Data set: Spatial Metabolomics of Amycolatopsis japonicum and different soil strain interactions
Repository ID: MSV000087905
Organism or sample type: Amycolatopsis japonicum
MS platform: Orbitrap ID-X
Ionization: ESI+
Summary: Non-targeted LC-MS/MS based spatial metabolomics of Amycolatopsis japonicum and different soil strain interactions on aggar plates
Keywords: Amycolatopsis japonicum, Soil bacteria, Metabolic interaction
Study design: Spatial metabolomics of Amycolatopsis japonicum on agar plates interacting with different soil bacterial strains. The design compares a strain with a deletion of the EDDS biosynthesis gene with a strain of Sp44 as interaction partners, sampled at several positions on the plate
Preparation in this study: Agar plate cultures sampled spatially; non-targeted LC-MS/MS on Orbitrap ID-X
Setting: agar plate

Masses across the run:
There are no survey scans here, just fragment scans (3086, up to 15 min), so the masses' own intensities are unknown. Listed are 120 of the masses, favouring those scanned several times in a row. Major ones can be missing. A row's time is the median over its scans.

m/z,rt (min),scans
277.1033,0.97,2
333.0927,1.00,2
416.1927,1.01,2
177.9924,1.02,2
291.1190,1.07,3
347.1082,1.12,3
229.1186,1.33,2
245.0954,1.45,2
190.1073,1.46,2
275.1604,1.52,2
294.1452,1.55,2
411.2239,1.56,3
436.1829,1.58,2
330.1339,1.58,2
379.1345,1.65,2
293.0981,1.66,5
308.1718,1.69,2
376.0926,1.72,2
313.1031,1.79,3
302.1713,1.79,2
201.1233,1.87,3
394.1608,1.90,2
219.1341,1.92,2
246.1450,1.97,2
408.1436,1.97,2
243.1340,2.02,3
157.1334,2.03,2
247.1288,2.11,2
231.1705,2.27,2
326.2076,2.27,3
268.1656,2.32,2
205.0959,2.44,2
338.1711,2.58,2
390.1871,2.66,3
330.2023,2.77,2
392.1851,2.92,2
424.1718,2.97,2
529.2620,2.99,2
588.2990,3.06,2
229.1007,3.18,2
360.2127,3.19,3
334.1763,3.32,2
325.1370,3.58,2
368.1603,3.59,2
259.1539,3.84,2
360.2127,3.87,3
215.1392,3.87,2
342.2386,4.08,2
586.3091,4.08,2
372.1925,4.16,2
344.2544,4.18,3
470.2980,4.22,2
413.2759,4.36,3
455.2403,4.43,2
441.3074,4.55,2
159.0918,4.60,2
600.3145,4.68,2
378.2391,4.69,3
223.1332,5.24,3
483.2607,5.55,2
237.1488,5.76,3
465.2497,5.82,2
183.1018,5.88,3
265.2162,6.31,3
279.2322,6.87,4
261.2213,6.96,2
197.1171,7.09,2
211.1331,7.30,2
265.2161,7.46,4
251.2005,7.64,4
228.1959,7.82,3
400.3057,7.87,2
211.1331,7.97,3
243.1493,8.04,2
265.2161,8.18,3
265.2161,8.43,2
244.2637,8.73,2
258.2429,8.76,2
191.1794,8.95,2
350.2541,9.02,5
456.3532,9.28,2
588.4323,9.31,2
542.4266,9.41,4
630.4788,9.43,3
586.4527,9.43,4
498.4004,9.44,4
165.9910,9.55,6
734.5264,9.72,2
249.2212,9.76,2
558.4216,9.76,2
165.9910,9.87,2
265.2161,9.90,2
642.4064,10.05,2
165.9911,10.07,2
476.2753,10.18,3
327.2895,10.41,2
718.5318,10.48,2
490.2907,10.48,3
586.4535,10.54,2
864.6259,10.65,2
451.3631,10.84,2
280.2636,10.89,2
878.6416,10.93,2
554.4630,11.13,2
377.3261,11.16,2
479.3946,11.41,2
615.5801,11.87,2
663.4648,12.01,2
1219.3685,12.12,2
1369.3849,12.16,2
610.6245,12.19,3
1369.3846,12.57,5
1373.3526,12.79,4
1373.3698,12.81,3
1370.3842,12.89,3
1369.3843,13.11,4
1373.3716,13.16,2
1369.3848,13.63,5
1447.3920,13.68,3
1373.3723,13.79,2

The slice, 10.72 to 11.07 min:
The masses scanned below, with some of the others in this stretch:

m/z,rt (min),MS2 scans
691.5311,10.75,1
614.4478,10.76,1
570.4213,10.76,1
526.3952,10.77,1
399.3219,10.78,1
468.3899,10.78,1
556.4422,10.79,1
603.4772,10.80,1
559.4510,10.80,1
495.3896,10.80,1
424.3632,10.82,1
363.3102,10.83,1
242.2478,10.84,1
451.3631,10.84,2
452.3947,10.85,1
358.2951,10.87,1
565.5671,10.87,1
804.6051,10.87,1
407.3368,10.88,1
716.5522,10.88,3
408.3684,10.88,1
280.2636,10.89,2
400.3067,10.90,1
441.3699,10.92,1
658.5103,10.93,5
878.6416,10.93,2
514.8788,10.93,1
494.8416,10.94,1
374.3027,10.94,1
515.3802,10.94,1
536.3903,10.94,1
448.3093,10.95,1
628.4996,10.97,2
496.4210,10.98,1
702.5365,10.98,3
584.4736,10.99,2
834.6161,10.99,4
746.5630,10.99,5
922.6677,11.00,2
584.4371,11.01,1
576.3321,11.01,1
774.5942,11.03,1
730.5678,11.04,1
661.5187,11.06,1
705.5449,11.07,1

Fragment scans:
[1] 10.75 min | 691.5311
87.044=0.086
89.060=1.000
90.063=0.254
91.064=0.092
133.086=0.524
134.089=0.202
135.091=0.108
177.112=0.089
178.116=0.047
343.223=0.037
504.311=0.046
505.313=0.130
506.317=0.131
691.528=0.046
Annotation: Tentative composition C33H75N2O12+. Another ion of the same compound would help confirm this.
Annotated peaks: 87.044 C4H7O2+; 89.060 C4H9O2+; 133.086 C6H13O3+; 177.112 C8H17O4+; 691.528 precursor

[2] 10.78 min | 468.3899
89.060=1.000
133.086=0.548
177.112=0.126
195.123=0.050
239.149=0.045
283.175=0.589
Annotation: Ion C24H54NO7+, likely [M+NH4]+ of C24H50O7; structure open.
Possible structures for C24H50O7 [M+NH4]+ (probability): Hexaethylene glycol monododecyl ether, CCCCCCCCCCCCOCCOCCOCCOCCOCCOCCO (38%); CCCCCCCCCCC(C)OCCOCCOCCOCCOCCOCCO (in silico) (5%); not listed (57%)
Annotated peaks: 195.123 C8H19O5+; 239.149 C10H23O6+; 283.175 C12H27O7+

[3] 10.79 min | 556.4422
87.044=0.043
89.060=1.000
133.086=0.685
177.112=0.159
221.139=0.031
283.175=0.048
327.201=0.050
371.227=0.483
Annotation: [M+NH4]+ of C28H58O9; probably Octaethylene glycol monododecyl ether, CCCCCCCCCCCCOCCOCCOCCOCCOCCOCCOCCOCCO or a near isomer. Likely class: Organooxygen compounds.
Annotated peaks: 87.044 C4H7O2+; 89.060 C4H9O2+; 133.086 C6H13O3+; 177.112 C8H17O4+; 283.175 C12H27O7+; 327.201 C14H31O8+; 371.227 C16H35O9+

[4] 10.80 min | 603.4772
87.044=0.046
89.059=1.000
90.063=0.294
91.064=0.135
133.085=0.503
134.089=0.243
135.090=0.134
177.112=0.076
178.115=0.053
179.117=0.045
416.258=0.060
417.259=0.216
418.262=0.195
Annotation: By mass alone: 133.085 C6H13O3+, 89.059 C4H9O2+. Formula: undetermined. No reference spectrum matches.

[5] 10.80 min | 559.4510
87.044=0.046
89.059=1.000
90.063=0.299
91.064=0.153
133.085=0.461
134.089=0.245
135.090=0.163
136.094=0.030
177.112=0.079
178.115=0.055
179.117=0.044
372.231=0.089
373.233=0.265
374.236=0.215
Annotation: By mass alone: 133.085 C6H13O3+, 89.059 C4H9O2+. Formula: undetermined. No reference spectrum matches.

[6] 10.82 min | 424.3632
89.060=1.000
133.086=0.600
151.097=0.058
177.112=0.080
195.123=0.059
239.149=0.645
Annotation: [M+NH4]+ of C22H46O6; probably Laureth-5, CCCCCCCCCCCCOCCOCCOCCOCCOCCO or a near isomer.
Possible structures for C22H46O6 [M+NH4]+ (probability): Laureth-5, CCCCCCCCCCCCOCCOCCOCCOCCOCCO (49%); CCCCCCCCCCC(C)OCCOCCOCCOCCOCCO (17%); CCCCCCCCCC(CC)OCCOCCOCCOCCOCCO (9%); CCCCCCCC(CCCC)OCCOCCOCCOCCOCCO (4%); not listed (21%)
Annotated peaks: 151.097 C6H15O4+; 195.123 C8H19O5+; 239.149 C10H23O6+

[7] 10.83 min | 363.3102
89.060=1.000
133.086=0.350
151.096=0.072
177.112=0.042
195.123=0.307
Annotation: Tentatively 3,6,9,12-Tetraoxatetracosan-1-ol, CCCCCCCCCCCCOCCOCCOCCOCCO or a related isomer (C20H42O5, [M+H]+). Likely class: Organooxygen compounds.
Annotated peaks: 151.096 C6H15O4+; 195.123 C8H19O5+

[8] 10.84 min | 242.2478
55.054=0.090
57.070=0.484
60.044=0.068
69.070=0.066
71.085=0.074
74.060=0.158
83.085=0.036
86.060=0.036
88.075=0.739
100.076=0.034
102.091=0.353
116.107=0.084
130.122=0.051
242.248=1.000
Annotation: Tentatively Pentadecanamide, CCCCCCCCCCCCCCC(N)=O or a related isomer (C15H31NO, [M+H]+).
Possible structures for C15H31NO [M+H]+ (probability): Pentadecanamide, CCCCCCCCCCCCCCC(N)=O (29%); not listed (71%)
Annotated peaks: 55.054 C4H7+; 57.070 C4H9+; 60.044 C2H6NO+; 69.070 C5H9+; 71.085 C5H11+; 74.060 C3H8NO+; 83.085 C6H11+; 86.060 C4H8NO+; 88.075 C4H10NO+; 100.076 C5H10NO+; 102.091 C5H12NO+; 116.107 C6H14NO+; 130.122 C7H16NO+; 242.248 precursor

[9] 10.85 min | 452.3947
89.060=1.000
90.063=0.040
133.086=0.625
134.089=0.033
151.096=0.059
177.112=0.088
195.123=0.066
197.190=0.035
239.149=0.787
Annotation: [M+NH4]+ of C24H50O6; probably CCCCCCCCCCCCCCOCCOCCOCCOCCOCCO or a near isomer.
Annotated peaks: 151.096 C6H15O4+; 195.123 C8H19O5+; 239.149 C10H23O6+

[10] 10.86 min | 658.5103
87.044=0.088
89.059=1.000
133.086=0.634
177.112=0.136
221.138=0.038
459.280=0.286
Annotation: Ion C33H72NO11+, likely [M+NH4]+ of C33H68O11; structure open. Likely class: Organooxygen compounds.
Possible structures for C33H68O11 [M+NH4]+ (probability): C13-Alcohol-10-ethoxylate, CCCCCCCCCCCCCOCCOCCOCCOCCOCCOCCOCCOCCOCCOCCO (23%); CCCCCCCCCCCC(C)OCCOCCOCCOCCOCCOCCOCCOCCOCCOCCO (20%); CC(C)CCCCCCCCCCOCCOCCOCCOCCOCCOCCOCCOCCOCCOCCO (5%); not listed (52%)
Annotated peaks: 87.044 C4H7O2+; 89.059 C4H9O2+; 133.086 C6H13O3+; 177.112 C8H17O4+; 459.280 C20H43O11+

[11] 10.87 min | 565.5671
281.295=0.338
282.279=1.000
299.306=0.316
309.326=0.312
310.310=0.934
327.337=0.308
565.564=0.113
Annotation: Tentatively N-[2-(hexadecanoylamino)ethyl]octadecanamide, CCCCCCCCCCCCCCCCCC(=O)NCCNC(=O)CCCCCCCCCCCCCCC or a related isomer (C36H72N2O2, [M+H]+). Likely class: Fatty Acyls.
Possible structures for C36H72N2O2 [M+H]+ (probability): N-[2-(hexadecanoylamino)ethyl]octadecanamide, CCCCCCCCCCCCCCCCCC(=O)NCCNC(=O)CCCCCCCCCCCCCCC (43%); not listed (57%)
Annotated peaks: 281.295 C18H37N2+; 282.279 C18H36NO+; 299.306 C18H39N2O+; 309.326 C20H41N2+; 310.310 C20H40NO+; 327.337 C20H43N2O+; 565.564 precursor

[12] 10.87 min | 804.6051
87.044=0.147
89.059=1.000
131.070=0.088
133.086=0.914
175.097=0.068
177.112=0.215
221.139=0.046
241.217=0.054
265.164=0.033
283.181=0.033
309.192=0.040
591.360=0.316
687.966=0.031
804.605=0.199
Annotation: Tentative composition C40H86NO14+. Likely class: Organooxygen compounds.
Possible structures for C40H82O14 [M+NH4]+ (probability): CCCCCCCCCCCCCCOCCOCCOCCOCCOCCOCCOCCOCCOCCOCCOCCOCCOCCO (42%); not listed (58%)
Annotated peaks: 87.044 C4H7O2+; 89.059 C4H9O2+; 131.070 C6H11O3+; 133.086 C6H13O3+; 175.097 C8H15O4+; 177.112 C8H17O4+; 221.139 C10H21O5+; 591.360 C26H55O14+; 804.605 precursor

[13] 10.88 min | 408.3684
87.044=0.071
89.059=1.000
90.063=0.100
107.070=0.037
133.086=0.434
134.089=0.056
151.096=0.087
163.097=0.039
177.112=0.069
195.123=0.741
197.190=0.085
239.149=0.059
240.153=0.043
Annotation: Tentatively 2-[2-[2-(2-tetradecoxyethoxy)ethoxy]ethoxy]ethanol, CCCCCCCCCCCCCCOCCOCCOCCOCCO or a related isomer (C22H46O5, [M+NH4]+).
Annotated peaks: 87.044 C4H7O2+; 151.096 C6H15O4+; 195.123 C8H19O5+; 197.190 C13H25O+

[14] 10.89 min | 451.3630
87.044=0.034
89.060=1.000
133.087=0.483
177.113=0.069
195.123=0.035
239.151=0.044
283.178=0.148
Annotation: Tentative composition C24H51O7+. Another ion of the same compound would help confirm this.

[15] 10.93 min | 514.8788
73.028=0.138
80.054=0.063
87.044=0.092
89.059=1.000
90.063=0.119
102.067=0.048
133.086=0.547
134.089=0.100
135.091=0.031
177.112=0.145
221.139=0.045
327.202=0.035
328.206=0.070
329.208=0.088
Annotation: By mass alone: 133.086 C6H13O3+, 89.059 C4H9O2+, 87.044 C4H7O2+, 73.028 C3H5O2+. Formula: undetermined. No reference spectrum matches.

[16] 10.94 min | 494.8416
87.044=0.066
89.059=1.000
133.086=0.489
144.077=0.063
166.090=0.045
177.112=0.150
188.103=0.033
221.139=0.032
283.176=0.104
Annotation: By mass alone: 133.086 C6H13O3+, 89.059 C4H9O2+, 87.044 C4H7O2+. Formula: undetermined. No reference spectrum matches.

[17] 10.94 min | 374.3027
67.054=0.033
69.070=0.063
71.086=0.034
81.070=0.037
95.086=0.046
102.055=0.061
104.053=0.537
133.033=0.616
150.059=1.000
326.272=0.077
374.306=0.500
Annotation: By mass alone: 102.055 C4H8NO2+, 69.070 C5H9+. Formula: undetermined. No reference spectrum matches.

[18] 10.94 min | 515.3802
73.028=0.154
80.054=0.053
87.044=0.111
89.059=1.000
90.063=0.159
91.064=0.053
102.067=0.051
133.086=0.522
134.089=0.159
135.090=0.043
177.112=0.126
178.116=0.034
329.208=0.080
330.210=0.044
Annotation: By mass alone: 133.086 C6H13O3+, 89.059 C4H9O2+, 87.044 C4H7O2+, 73.028 C3H5O2+. Candidate ion formulas, none certain: C26H51N4O6+ 0.09. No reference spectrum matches.

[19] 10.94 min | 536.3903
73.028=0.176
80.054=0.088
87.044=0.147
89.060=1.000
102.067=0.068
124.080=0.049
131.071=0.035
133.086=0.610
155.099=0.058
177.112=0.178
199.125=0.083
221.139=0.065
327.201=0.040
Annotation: By mass alone: 133.086 C6H13O3+, 89.060 C4H9O2+, 87.044 C4H7O2+, 73.028 C3H5O2+. Formula: undetermined. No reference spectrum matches.

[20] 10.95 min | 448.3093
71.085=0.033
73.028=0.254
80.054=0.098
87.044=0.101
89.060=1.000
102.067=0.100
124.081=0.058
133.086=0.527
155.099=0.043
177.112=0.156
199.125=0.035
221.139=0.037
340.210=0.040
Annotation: Candidate ion formulas, none certain: C23H46NO5S+ 0.57. If right, neutral C23H45NO5S, [M+H]+. Assuming C23H46NO5S+: assigned product ions: 87.044 C4H7O2+, 73.028 C3H5O2+. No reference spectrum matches.

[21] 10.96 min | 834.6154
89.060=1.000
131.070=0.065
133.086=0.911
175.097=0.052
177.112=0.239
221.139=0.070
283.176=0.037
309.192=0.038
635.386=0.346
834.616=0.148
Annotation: Ion C41H88NO15+, likely [M+NH4]+ of C41H84O15; structure open. Likely class: Organooxygen compounds. A better scan would help confirm this.
Possible structures for C41H84O15 [M+NH4]+ (probability): CCCCCCCCCCCCCOCCOCCOCCOCCOCCOCCOCCOCCOCCOCCOCCOCCOCCOCCO (35%); CC(C)CCCCCCCCCCOCCOCCOCCOCCOCCOCCOCCOCCOCCOCCOCCOCCOCCOCCO (3%); not listed (62%)
Annotated peaks: 89.060 C4H9O2+; 131.070 C6H11O3+; 133.086 C6H13O3+; 175.097 C8H15O4+; 177.112 C8H17O4+; 221.139 C10H21O5+; 635.386 C28H59O15+; 834.616 precursor

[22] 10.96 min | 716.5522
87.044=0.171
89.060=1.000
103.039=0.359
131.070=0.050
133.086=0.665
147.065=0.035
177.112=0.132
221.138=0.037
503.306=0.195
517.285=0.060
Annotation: Ion C36H78NO12+, likely [M+NH4]+ of C36H74O12; structure open.
Possible structures for C36H74O12 [M+NH4]+ (probability): CCCCCCCCCCCCCCOCCOCCOCCOCCOCCOCCOCCOCCOCCOCCOCCO (28%); not listed (72%)
Annotated peaks: 87.044 C4H7O2+; 89.060 C4H9O2+; 103.039 C4H7O3+; 131.070 C6H11O3+; 133.086 C6H13O3+; 177.112 C8H17O4+; 503.306 C22H47O12+

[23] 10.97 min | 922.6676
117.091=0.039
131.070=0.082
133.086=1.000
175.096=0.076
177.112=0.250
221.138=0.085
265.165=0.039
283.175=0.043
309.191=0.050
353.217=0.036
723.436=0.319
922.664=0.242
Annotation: Tentative composition C45H96NO17+.
Possible structures for C45H92O17 [M+NH4]+ (probability): CCCCCCCCCCCCCOCCOCCOCCOCCOCCOCCOCCOCCOCCOCCOCCOCCOCCOCCOCCOCCO (32%); not listed (68%)
Annotated peaks: 131.070 C6H11O3+; 133.086 C6H13O3+; 175.096 C8H15O4+; 177.112 C8H17O4+; 221.138 C10H21O5+; 283.175 C12H27O7+; 309.191 C14H29O7+; 723.436 C32H67O17+; 922.664 precursor

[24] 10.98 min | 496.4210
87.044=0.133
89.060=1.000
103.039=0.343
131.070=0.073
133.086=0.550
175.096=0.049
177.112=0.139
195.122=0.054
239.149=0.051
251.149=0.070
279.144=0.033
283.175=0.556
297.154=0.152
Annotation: Ion C26H58NO7+, likely [M+NH4]+ of C26H54O7; structure open. Likely class: Organooxygen compounds.
Annotated peaks: 87.044 C4H7O2+; 103.039 C4H7O3+; 131.070 C6H11O3+; 175.096 C8H15O4+; 195.122 C8H19O5+; 239.149 C10H23O6+; 251.149 C11H23O6+; 283.175 C12H27O7+

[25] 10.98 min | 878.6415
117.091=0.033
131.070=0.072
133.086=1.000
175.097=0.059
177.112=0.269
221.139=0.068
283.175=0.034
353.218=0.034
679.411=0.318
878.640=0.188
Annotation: Tentative composition C43H92NO16+.
Possible structures for C43H88O16 [M+NH4]+ (probability): CCCCCCCCCCCCCOCCOCCOCCOCCOCCOCCOCCOCCOCCOCCOCCOCCOCCOCCOCCO (32%); not listed (68%)
Annotated peaks: 131.070 C6H11O3+; 133.086 C6H13O3+; 175.097 C8H15O4+; 177.112 C8H17O4+; 221.139 C10H21O5+; 679.411 C30H63O16+; 878.640 precursor

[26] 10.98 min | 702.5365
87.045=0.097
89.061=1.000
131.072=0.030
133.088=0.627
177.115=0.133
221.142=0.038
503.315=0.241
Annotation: Tentative composition C35H76NO12+.

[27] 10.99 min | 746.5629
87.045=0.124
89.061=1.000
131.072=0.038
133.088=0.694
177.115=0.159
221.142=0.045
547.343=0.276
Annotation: Tentative composition C37H80NO13+.

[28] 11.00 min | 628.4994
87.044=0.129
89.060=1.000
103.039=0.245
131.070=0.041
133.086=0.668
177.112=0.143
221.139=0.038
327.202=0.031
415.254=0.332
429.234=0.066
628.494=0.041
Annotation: Tentatively CCCCCCCCCCCCCCOCCOCCOCCOCCOCCOCCOCCOCCOCCO or a related isomer (C32H66O10, [M+NH4]+). Likely class: Organooxygen compounds.
Annotated peaks: 87.044 C4H7O2+; 89.060 C4H9O2+; 103.039 C4H7O3+; 131.070 C6H11O3+; 133.086 C6H13O3+; 177.112 C8H17O4+; 415.254 C18H39O10+; 628.494 precursor

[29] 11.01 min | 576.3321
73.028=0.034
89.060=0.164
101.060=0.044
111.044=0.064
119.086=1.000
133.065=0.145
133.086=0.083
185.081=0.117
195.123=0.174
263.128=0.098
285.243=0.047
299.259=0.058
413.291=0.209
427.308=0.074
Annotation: By mass alone: 133.086 C6H13O3+, 119.086 C9H11+, 111.044 C6H7O2+, 89.060 C4H9O2+. Formula: undetermined. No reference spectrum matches.

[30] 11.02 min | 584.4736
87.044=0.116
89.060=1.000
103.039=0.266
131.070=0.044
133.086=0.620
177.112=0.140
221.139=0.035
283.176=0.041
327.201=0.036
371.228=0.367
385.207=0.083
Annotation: Tentatively CCCCCCCCCCCCCCOCCOCCOCCOCCOCCOCCOCCOCCO or a related isomer (C30H62O9, [M+NH4]+).
Annotated peaks: 87.044 C4H7O2+; 89.060 C4H9O2+; 103.039 C4H7O3+; 131.070 C6H11O3+; 133.086 C6H13O3+; 177.112 C8H17O4+; 371.228 C16H35O9+

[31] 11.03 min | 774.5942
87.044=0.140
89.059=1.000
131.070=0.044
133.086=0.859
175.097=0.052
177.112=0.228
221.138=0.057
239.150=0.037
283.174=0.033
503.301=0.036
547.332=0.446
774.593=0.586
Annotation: Ion C39H84NO13+, likely [M+NH4]+ of C39H80O13; structure open.
Possible structures for C39H80O13 [M+NH4]+ (probability): CCCCCCCCCCCCCCCOCCOCCOCCOCCOCCOCCOCCOCCOCCOCCOCCOCCO (45%); not listed (55%)
Annotated peaks: 87.044 C4H7O2+; 89.059 C4H9O2+; 131.070 C6H11O3+; 133.086 C6H13O3+; 175.097 C8H15O4+; 177.112 C8H17O4+; 221.138 C10H21O5+; 547.332 C24H51O13+; 774.593 precursor

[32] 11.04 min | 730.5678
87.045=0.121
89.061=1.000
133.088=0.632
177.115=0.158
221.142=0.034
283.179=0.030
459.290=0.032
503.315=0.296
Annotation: Tentative composition C37H80NO12+.

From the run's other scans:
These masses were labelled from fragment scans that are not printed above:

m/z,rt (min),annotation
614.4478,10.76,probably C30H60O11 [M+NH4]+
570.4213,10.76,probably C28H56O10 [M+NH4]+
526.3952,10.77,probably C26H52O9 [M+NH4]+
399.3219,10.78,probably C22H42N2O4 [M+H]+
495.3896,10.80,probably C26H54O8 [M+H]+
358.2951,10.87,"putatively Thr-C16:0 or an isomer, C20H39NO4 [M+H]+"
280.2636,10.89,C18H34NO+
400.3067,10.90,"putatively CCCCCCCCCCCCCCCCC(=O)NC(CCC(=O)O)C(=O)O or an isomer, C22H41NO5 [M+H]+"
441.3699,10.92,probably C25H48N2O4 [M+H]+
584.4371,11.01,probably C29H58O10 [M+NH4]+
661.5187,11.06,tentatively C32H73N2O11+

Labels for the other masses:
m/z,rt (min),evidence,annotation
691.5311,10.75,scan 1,tentatively C33H75N2O12+
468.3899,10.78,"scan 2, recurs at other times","probably C24H50O7 [M+NH4]+ (perhaps background, or a peak's tail)"
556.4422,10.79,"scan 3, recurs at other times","likely Octaethylene glycol monododecyl ether or an isomer, C28H58O9 [M+NH4]+, usually a lab contaminant (perhaps background, or a peak's tail)"
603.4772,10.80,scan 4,unknown
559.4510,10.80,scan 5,unknown
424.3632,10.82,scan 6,"likely Laureth-5 or an isomer, C22H46O6 [M+NH4]+, usually a lab contaminant"
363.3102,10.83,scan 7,"tentatively 3,6,9,12-Tetraoxatetracosan-1-ol or an isomer, C20H42O5 [M+H]+, usually a lab contaminant"
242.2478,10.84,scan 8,"tentatively Pentadecanamide or an isomer, C15H31NO [M+H]+"
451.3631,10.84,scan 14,tentatively C24H51O7+
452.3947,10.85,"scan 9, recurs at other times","likely CCCCCCCCCCCCCCOCCOCCOCCOCCOCCO or an isomer, C24H50O6 [M+NH4]+, usually a lab contaminant (perhaps background, or a peak's tail)"
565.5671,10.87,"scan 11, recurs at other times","tentatively N-[2-(hexadecanoylamino)ethyl]octadecanamide or an isomer, C36H72N2O2 [M+H]+, usually a lab contaminant (perhaps background, or a peak's tail)"
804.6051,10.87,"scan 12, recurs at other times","tentatively C40H86NO14+ (perhaps background, or a peak's tail)"
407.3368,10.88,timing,"probably [M+H]+ of the molecule that gives 424.3632 (likely Laureth-5 or an isomer), usually a lab contaminant"
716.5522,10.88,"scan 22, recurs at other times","probably C36H74O12 [M+NH4]+ (perhaps background, or a peak's tail)"
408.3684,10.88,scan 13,"tentatively 2-[2-[2-(2-tetradecoxyethoxy)ethoxy]ethoxy]ethanol or an isomer, C22H46O5 [M+NH4]+, usually a lab contaminant"
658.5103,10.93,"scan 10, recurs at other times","probably C33H68O11 [M+NH4]+ (perhaps background, or a peak's tail)"
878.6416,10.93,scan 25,tentatively C43H92NO16+
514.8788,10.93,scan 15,unknown
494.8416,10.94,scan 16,unknown
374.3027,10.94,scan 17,unknown
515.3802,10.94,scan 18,unknown
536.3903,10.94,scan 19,unknown
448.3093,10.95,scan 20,unknown
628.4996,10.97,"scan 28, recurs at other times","tentatively CCCCCCCCCCCCCCOCCOCCOCCOCCOCCOCCOCCOCCOCCO or an isomer, C32H66O10 [M+NH4]+, usually a lab contaminant (perhaps background, or a peak's tail)"
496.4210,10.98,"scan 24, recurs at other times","probably C26H54O7 [M+NH4]+ (perhaps background, or a peak's tail)"
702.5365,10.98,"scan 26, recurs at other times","tentatively C35H76NO12+ (perhaps background, or a peak's tail)"
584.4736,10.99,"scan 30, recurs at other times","tentatively CCCCCCCCCCCCCCOCCOCCOCCOCCOCCOCCOCCOCCO or an isomer, C30H62O9 [M+NH4]+, usually a lab contaminant (perhaps background, or a peak's tail)"
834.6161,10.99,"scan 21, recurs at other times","probably C41H84O15 [M+NH4]+ (perhaps background, or a peak's tail)"
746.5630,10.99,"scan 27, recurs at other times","tentatively C37H80NO13+ (perhaps background, or a peak's tail)"
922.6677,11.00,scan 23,tentatively C45H96NO17+
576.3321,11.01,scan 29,unknown
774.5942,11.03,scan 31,probably C39H80O13 [M+NH4]+
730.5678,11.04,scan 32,tentatively C37H80NO12+
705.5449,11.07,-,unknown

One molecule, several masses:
- At 10.82 min, 2 masses probably come from one molecule, likely Laureth-5 or an isomer (C22H46O6), usually a lab contaminant: 424.3632 [M+NH4]+ and 407.3368 [M+H]+.